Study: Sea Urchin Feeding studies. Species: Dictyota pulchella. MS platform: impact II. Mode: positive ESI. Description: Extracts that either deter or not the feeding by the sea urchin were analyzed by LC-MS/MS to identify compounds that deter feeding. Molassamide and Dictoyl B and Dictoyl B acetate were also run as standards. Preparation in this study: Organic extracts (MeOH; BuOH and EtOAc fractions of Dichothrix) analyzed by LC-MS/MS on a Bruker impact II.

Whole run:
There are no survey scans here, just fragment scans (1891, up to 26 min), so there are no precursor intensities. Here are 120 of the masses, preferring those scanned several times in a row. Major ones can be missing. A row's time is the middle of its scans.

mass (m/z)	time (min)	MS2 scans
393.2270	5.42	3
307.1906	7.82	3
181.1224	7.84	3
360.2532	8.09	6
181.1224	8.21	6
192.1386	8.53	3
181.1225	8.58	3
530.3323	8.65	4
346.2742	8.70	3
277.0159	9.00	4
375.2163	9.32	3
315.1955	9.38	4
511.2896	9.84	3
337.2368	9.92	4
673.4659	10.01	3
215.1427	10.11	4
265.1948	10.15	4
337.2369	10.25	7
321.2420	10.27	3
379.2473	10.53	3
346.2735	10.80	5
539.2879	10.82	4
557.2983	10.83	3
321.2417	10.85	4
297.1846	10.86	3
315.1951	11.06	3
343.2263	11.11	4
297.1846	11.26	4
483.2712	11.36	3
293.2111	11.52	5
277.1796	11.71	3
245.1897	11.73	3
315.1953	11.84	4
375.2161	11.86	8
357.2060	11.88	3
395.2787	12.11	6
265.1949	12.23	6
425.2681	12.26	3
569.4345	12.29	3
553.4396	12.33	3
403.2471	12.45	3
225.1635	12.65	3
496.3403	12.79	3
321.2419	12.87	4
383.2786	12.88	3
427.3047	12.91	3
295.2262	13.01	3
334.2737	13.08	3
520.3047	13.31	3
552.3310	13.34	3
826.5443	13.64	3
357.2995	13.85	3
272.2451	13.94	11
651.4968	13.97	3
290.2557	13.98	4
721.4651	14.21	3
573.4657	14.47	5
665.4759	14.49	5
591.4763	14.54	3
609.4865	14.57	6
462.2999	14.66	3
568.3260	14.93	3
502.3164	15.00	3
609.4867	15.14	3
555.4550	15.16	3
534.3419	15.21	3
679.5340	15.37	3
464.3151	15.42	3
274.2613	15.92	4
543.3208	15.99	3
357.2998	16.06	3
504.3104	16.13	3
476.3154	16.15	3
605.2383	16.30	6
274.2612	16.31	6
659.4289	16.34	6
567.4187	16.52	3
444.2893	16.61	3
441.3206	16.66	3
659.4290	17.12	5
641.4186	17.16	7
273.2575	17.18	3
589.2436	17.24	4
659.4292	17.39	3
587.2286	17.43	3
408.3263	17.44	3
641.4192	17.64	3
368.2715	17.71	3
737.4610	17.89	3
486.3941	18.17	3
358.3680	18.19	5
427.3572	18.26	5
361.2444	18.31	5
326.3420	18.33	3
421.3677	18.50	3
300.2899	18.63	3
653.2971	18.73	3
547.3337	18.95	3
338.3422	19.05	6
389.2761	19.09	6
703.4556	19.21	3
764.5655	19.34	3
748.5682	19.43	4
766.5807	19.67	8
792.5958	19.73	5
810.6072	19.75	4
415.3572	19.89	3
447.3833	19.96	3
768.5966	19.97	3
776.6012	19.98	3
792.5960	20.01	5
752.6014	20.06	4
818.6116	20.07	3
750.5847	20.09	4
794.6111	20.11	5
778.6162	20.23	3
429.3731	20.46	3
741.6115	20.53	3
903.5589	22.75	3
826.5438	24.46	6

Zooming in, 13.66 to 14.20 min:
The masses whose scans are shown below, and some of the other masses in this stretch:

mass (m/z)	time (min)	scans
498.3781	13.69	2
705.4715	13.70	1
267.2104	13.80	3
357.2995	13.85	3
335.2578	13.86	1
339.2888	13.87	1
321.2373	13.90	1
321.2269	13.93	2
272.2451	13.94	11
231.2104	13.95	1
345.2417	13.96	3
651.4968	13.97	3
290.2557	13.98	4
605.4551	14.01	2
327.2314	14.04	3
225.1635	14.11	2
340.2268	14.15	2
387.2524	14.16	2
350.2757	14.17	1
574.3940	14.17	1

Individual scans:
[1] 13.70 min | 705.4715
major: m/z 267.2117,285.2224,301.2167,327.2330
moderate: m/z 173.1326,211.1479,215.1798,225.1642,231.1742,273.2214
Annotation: No confident formula. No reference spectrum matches.

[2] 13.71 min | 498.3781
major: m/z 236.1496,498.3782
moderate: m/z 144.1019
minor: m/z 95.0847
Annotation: Ion formula C28H52NO6+; adduct and structure open. Estimated probability 0.95. Class: Glycerolipids.
Fragment ions:
m/z 498.3782 C28H52NO6+ (precursor)
m/z 236.1496 C10H22NO5+
m/z 144.1019 C7H14NO2+
m/z 95.0847 C7H11+

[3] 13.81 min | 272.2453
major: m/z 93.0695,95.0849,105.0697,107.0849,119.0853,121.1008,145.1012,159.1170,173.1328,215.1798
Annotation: No confident formula. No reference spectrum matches.

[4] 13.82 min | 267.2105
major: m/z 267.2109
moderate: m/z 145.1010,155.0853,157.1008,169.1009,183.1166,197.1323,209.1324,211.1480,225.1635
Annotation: Ion formula C20H27+; adduct and structure open. Estimated probability 1.00.
Fragment ions:
m/z 267.2109 C20H27+ (precursor)
m/z 225.1635 C17H21+ loss of C3H6
m/z 209.1324 C16H17+ loss of C4H10
m/z 155.0853 C12H11+ loss of C8H16

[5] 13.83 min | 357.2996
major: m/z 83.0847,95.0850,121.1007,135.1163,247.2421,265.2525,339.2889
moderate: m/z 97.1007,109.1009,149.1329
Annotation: MG 18:1, C21H40O4, [M+H]+ (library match). Class: monoacylglycerol.
Fragment ions:
m/z 339.2889 C21H39O3+ loss of H2O
m/z 265.2525 C18H33O+ loss of C3H8O3
m/z 247.2421 C18H31+
m/z 149.1329 C11H17+
m/z 109.1009 C8H13+
m/z 97.1007 C7H13+
m/z 95.0850 C7H11+
m/z 83.0847 C6H11+

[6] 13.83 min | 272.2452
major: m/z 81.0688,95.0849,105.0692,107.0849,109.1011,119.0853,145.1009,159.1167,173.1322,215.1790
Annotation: No confident formula. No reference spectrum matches.

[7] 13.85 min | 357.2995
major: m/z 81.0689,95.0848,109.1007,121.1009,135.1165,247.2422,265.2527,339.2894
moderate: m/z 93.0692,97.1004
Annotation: C21H40O4, seen as [M+H]+: MG 18:1. Compound class: monoacylglycerol.
Fragment ions:
m/z 339.2894 C21H39O3+ loss of H2O
m/z 265.2527 C18H33O+ loss of C3H8O3
m/z 247.2422 C18H31+
m/z 109.1007 C8H13+
m/z 97.1004 C7H13+
m/z 95.0848 C7H11+
m/z 93.0692 C7H9+
m/z 81.0689 C6H9+

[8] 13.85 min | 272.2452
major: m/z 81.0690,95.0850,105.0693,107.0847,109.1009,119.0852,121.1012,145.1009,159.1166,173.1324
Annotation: No confident formula. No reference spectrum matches.

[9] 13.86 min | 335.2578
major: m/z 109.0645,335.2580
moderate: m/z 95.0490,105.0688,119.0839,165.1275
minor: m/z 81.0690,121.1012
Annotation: Ion formula C21H35O3+; adduct and structure open. Estimated probability 0.99.
Fragment ions:
m/z 335.2580 C21H35O3+ (precursor)
m/z 165.1275 C11H17O+ loss of C10H18O2
m/z 109.0645 C7H9O+
m/z 105.0688 C8H9+
m/z 95.0490 C6H7O+
m/z 81.0690 C6H9+

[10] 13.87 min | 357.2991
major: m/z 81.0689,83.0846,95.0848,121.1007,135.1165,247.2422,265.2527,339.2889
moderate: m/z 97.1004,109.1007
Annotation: [M+H]+ of MG 18:1, C21H40O4; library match, given at the level the spectrum supports. (monoacylglycerol).
Fragment ions:
m/z 339.2889 C21H39O3+ loss of H2O
m/z 265.2527 C18H33O+ loss of C3H8O3
m/z 247.2422 C18H31+
m/z 109.1007 C8H13+
m/z 97.1004 C7H13+
m/z 95.0848 C7H11+
m/z 83.0846 C6H11+
m/z 81.0689 C6H9+

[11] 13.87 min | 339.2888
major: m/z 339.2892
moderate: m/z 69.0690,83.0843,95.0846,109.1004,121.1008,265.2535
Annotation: Elutes with scan 5, and the two masses fit one molecule, C21H40O4, as [M+H]+ there and [M+H-H2O]+ here. That would make the ion C21H39O3+.
Fragment ions:
m/z 339.2892 C21H39O3+ (precursor)
m/z 109.1004 C8H13+
m/z 95.0846 C7H11+
m/z 69.0690 C5H9+

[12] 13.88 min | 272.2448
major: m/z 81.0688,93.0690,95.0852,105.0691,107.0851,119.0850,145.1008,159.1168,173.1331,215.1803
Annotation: No confident formula. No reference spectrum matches.

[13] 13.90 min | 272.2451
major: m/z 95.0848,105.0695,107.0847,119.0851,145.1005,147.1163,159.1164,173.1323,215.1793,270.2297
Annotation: No confident formula. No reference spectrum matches.

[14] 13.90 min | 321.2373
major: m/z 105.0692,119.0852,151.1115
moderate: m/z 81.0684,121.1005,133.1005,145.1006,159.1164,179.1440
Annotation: By mass alone: 119.0852 C9H11+, 105.0692 C8H9+. Formula candidates: C15H33N2O5+ 0.43. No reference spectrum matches.

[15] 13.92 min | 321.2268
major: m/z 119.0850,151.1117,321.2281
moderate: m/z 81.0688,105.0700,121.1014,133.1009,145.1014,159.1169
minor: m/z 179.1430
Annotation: Formula candidates: C16H33O6+ 0.89. If right, neutral C16H32O6, [M+H]+. Under C16H33O6+: fragment formulas: 151.1117 C10H15O+, 119.0850 C9H11+, 105.0700 C8H9+, 81.0688 C6H9+. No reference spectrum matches.

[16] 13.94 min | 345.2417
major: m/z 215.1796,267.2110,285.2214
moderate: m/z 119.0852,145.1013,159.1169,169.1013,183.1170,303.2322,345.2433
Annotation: Level 3: related to the [M+H-H2O]+ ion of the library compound, COC(=O)C1(C)CCCC2(C)C3CCC4CC3(CCC12)CC4C(=O)O, with +CH2 (+14.0157 Da). That gives C22H33O3+. The link is tentative.
Fragment ions:
m/z 345.2433 C22H33O3+ (precursor)
m/z 285.2214 C20H29O+ loss of C2H4O2
m/z 267.2110 C20H27+ loss of C2H6O3
m/z 119.0852 C9H11+

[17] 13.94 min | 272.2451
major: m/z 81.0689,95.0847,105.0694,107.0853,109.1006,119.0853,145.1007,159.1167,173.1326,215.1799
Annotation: No confident formula. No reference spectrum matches.

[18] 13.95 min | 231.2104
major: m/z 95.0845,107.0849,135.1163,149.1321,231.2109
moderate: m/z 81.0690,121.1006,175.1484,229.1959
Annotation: Ion formula C17H27+; adduct and structure open. Estimated probability 0.96.
Fragment ions:
m/z 231.2109 C17H27+ (precursor)
m/z 175.1484 C13H19+ loss of C4H8
m/z 149.1321 C11H17+ loss of C6H10
m/z 107.0849 C8H11+ loss of C9H16
m/z 95.0845 C7H11+ loss of C10H16
m/z 81.0690 C6H9+ loss of C11H18

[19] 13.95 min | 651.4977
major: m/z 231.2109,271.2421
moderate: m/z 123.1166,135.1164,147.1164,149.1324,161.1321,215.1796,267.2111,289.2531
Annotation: Tentative composition C42H67O5+. Estimated probability 0.54.
Fragment ions:
m/z 271.2421 C20H31+
m/z 267.2111 C20H27+
m/z 231.2109 C17H27+
m/z 215.1796 C16H23+
m/z 161.1321 C12H17+
m/z 149.1324 C11H17+
m/z 123.1166 C9H15+
Chance of each structure for C42H66O5 [M+H]+:
CC(=O)OC1CCC2(C)C3CCC4CC3(CCC2C1(C)C)CC4C(=O)OCC1(O)CC23CCC4C(C)(C)CCCC4(C)C2CCC1C3: 0.11
none of these: 0.89

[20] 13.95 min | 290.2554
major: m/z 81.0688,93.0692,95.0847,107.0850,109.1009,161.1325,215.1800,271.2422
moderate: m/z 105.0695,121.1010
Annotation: By mass alone: 109.1009 C8H13+, 95.0847 C7H11+. No confident formula. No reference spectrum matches.

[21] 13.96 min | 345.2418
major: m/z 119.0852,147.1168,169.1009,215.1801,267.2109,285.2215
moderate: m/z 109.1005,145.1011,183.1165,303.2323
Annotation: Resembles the [M+H-H2O]+ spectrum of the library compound (COC(=O)C1(C)CCCC2(C)C3CCC4CC3(CCC12)CC4C(=O)O, m/z 331.2268); the precursor differs by +CH2. That gives C22H33O3+. Treat the relationship as a lead only.
Fragment ions:
m/z 285.2215 C20H29O+ loss of C2H4O2
m/z 267.2109 C20H27+ loss of C2H6O3
m/z 119.0852 C9H11+
m/z 109.1005 C8H13+

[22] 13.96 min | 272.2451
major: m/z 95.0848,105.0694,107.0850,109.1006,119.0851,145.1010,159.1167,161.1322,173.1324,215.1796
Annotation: No confident formula. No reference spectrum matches.

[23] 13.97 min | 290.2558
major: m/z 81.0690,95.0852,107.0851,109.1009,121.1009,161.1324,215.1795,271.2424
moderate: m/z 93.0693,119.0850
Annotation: Tentative composition C20H33O+. The selected precursor is its M+1 isotope peak. Estimated probability 0.52.

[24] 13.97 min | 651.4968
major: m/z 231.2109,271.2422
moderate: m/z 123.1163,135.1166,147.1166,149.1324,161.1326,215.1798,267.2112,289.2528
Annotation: Tentative composition C42H67O5+. Estimated probability 0.54.
Fragment ions:
m/z 289.2528 C20H33O+
m/z 271.2422 C20H31+
m/z 231.2109 C17H27+
m/z 215.1798 C16H23+
m/z 161.1326 C12H17+
m/z 149.1324 C11H17+
m/z 123.1163 C9H15+
Chance of each structure for C42H66O5 [M+H]+:
CC(=O)OC1CCC2(C)C3CCC4CC3(CCC2C1(C)C)CC4C(=O)OCC1(O)CC23CCC4C(C)(C)CCCC4(C)C2CCC1C3: 0.11
none of these: 0.89

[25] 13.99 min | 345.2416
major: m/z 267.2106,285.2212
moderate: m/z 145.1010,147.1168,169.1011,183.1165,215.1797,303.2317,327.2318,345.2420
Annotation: Ion formula C22H33O3+; adduct and structure open. Estimated probability 1.00.
Fragment ions:
m/z 345.2420 C22H33O3+ (precursor)
m/z 327.2318 C22H31O2+ loss of H2O
m/z 303.2317 C20H31O2+ loss of C2H2O
m/z 285.2212 C20H29O+ loss of C2H4O2
m/z 267.2106 C20H27+ loss of C2H6O3
m/z 215.1797 C16H23+ loss of C6H10O3

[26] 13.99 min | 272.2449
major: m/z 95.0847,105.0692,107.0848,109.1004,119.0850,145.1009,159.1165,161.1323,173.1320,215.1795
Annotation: No confident formula. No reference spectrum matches.

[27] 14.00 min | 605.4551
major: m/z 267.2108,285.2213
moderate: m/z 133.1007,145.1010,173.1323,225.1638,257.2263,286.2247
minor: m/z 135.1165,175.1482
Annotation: Ion formula C40H61O4+; adduct and structure open. Estimated probability 0.91.
Fragment ions:
m/z 285.2213 C20H29O+
m/z 267.2108 C20H27+
m/z 257.2263 C19H29+
m/z 225.1638 C17H21+
m/z 175.1482 C13H19+

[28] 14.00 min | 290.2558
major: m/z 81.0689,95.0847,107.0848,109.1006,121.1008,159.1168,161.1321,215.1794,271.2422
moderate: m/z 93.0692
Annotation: Tentative composition C20H33O+. The selected precursor is its M+1 isotope peak. Estimated probability 0.53.

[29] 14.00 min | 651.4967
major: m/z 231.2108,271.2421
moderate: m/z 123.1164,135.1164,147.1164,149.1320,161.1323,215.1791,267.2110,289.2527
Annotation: Tentative composition C42H67O5+. Estimated probability 0.54.
Fragment ions:
m/z 289.2527 C20H33O+
m/z 271.2421 C20H31+
m/z 267.2110 C20H27+
m/z 231.2108 C17H27+
m/z 215.1791 C16H23+
m/z 161.1323 C12H17+
m/z 149.1320 C11H17+
m/z 123.1164 C9H15+
Chance of each structure for C42H66O5 [M+H]+:
CC(=O)OC1CCC2(C)C3CCC4CC3(CCC2C1(C)C)CC4C(=O)OCC1(O)CC23CCC4C(C)(C)CCCC4(C)C2CCC1C3: 0.11
none of these: 0.89

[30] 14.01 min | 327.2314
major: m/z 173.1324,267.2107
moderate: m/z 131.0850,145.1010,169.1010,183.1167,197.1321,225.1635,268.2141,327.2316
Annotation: Ion formula C22H31O2+; adduct and structure open. Estimated probability 1.00.
Fragment ions:
m/z 327.2316 C22H31O2+ (precursor)
m/z 267.2107 C20H27+ loss of C2H4O2
m/z 225.1635 C17H21+ loss of C5H10O2

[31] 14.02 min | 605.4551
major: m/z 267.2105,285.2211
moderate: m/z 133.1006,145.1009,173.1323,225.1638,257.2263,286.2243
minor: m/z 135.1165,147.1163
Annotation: Ion formula C40H61O4+; adduct and structure open. Estimated probability 0.91.
Fragment ions:
m/z 285.2211 C20H29O+
m/z 267.2105 C20H27+
m/z 257.2263 C19H29+
m/z 225.1638 C17H21+

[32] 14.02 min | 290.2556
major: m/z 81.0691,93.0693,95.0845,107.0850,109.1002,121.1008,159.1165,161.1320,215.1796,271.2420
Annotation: Tentative composition C20H33O+. The selected precursor is its M+1 isotope peak. Estimated probability 0.77.

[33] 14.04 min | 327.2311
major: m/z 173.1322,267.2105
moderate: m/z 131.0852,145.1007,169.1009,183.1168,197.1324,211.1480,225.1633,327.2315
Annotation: Ion formula C22H31O2+; adduct and structure open. Estimated probability 1.00.
Fragment ions:
m/z 327.2315 C22H31O2+ (precursor)
m/z 267.2105 C20H27+ loss of C2H4O2
m/z 225.1633 C17H21+ loss of C5H10O2

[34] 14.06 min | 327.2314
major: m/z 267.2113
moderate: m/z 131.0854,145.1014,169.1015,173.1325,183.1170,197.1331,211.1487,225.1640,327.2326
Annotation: Ion formula C22H31O2+; adduct and structure open.

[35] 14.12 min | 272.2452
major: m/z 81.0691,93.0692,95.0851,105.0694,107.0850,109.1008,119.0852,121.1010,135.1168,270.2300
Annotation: No confident formula. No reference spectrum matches.

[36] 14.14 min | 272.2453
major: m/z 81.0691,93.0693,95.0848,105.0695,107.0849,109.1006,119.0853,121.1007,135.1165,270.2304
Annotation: No confident formula. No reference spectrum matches.

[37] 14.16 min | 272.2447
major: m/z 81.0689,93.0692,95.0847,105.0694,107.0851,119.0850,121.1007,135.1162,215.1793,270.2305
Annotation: No confident formula. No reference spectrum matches.

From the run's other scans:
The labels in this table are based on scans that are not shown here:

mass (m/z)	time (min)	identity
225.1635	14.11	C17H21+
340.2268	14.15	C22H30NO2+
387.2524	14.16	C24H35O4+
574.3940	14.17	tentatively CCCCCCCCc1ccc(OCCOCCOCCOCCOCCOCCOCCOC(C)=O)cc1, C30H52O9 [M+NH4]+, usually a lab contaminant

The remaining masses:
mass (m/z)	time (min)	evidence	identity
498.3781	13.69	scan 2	C28H52NO6+
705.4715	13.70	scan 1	unknown
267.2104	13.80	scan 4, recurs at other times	C20H27+ (perhaps background, or a peak's tail)
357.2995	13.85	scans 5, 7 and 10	putatively MG 18:1, C21H40O4 [M+H]+
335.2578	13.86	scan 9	C21H35O3+
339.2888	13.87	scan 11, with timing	probably [M+H-H2O]+ of the molecule that gives 357.2995 (putatively MG 18:1)
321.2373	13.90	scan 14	unknown
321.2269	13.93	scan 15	unknown
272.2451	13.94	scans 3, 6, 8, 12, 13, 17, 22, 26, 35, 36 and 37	unknown
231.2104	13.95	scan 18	C17H27+
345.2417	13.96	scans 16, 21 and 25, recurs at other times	C22H33O3+ (perhaps background, or a peak's tail)
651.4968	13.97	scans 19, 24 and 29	tentatively C42H67O5+
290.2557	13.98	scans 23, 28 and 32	perhaps an isotope peak of C20H33O+
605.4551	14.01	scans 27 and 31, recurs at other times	C40H61O4+ (perhaps background, or a peak's tail)
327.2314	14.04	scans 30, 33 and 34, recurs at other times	C22H31O2+ (perhaps background, or a peak's tail)
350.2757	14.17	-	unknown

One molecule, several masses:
- At 13.85 min, 2 masses probably come from one molecule, putatively MG 18:1 (C21H40O4): 357.2995 [M+H]+ and 339.2888 [M+H-H2O]+.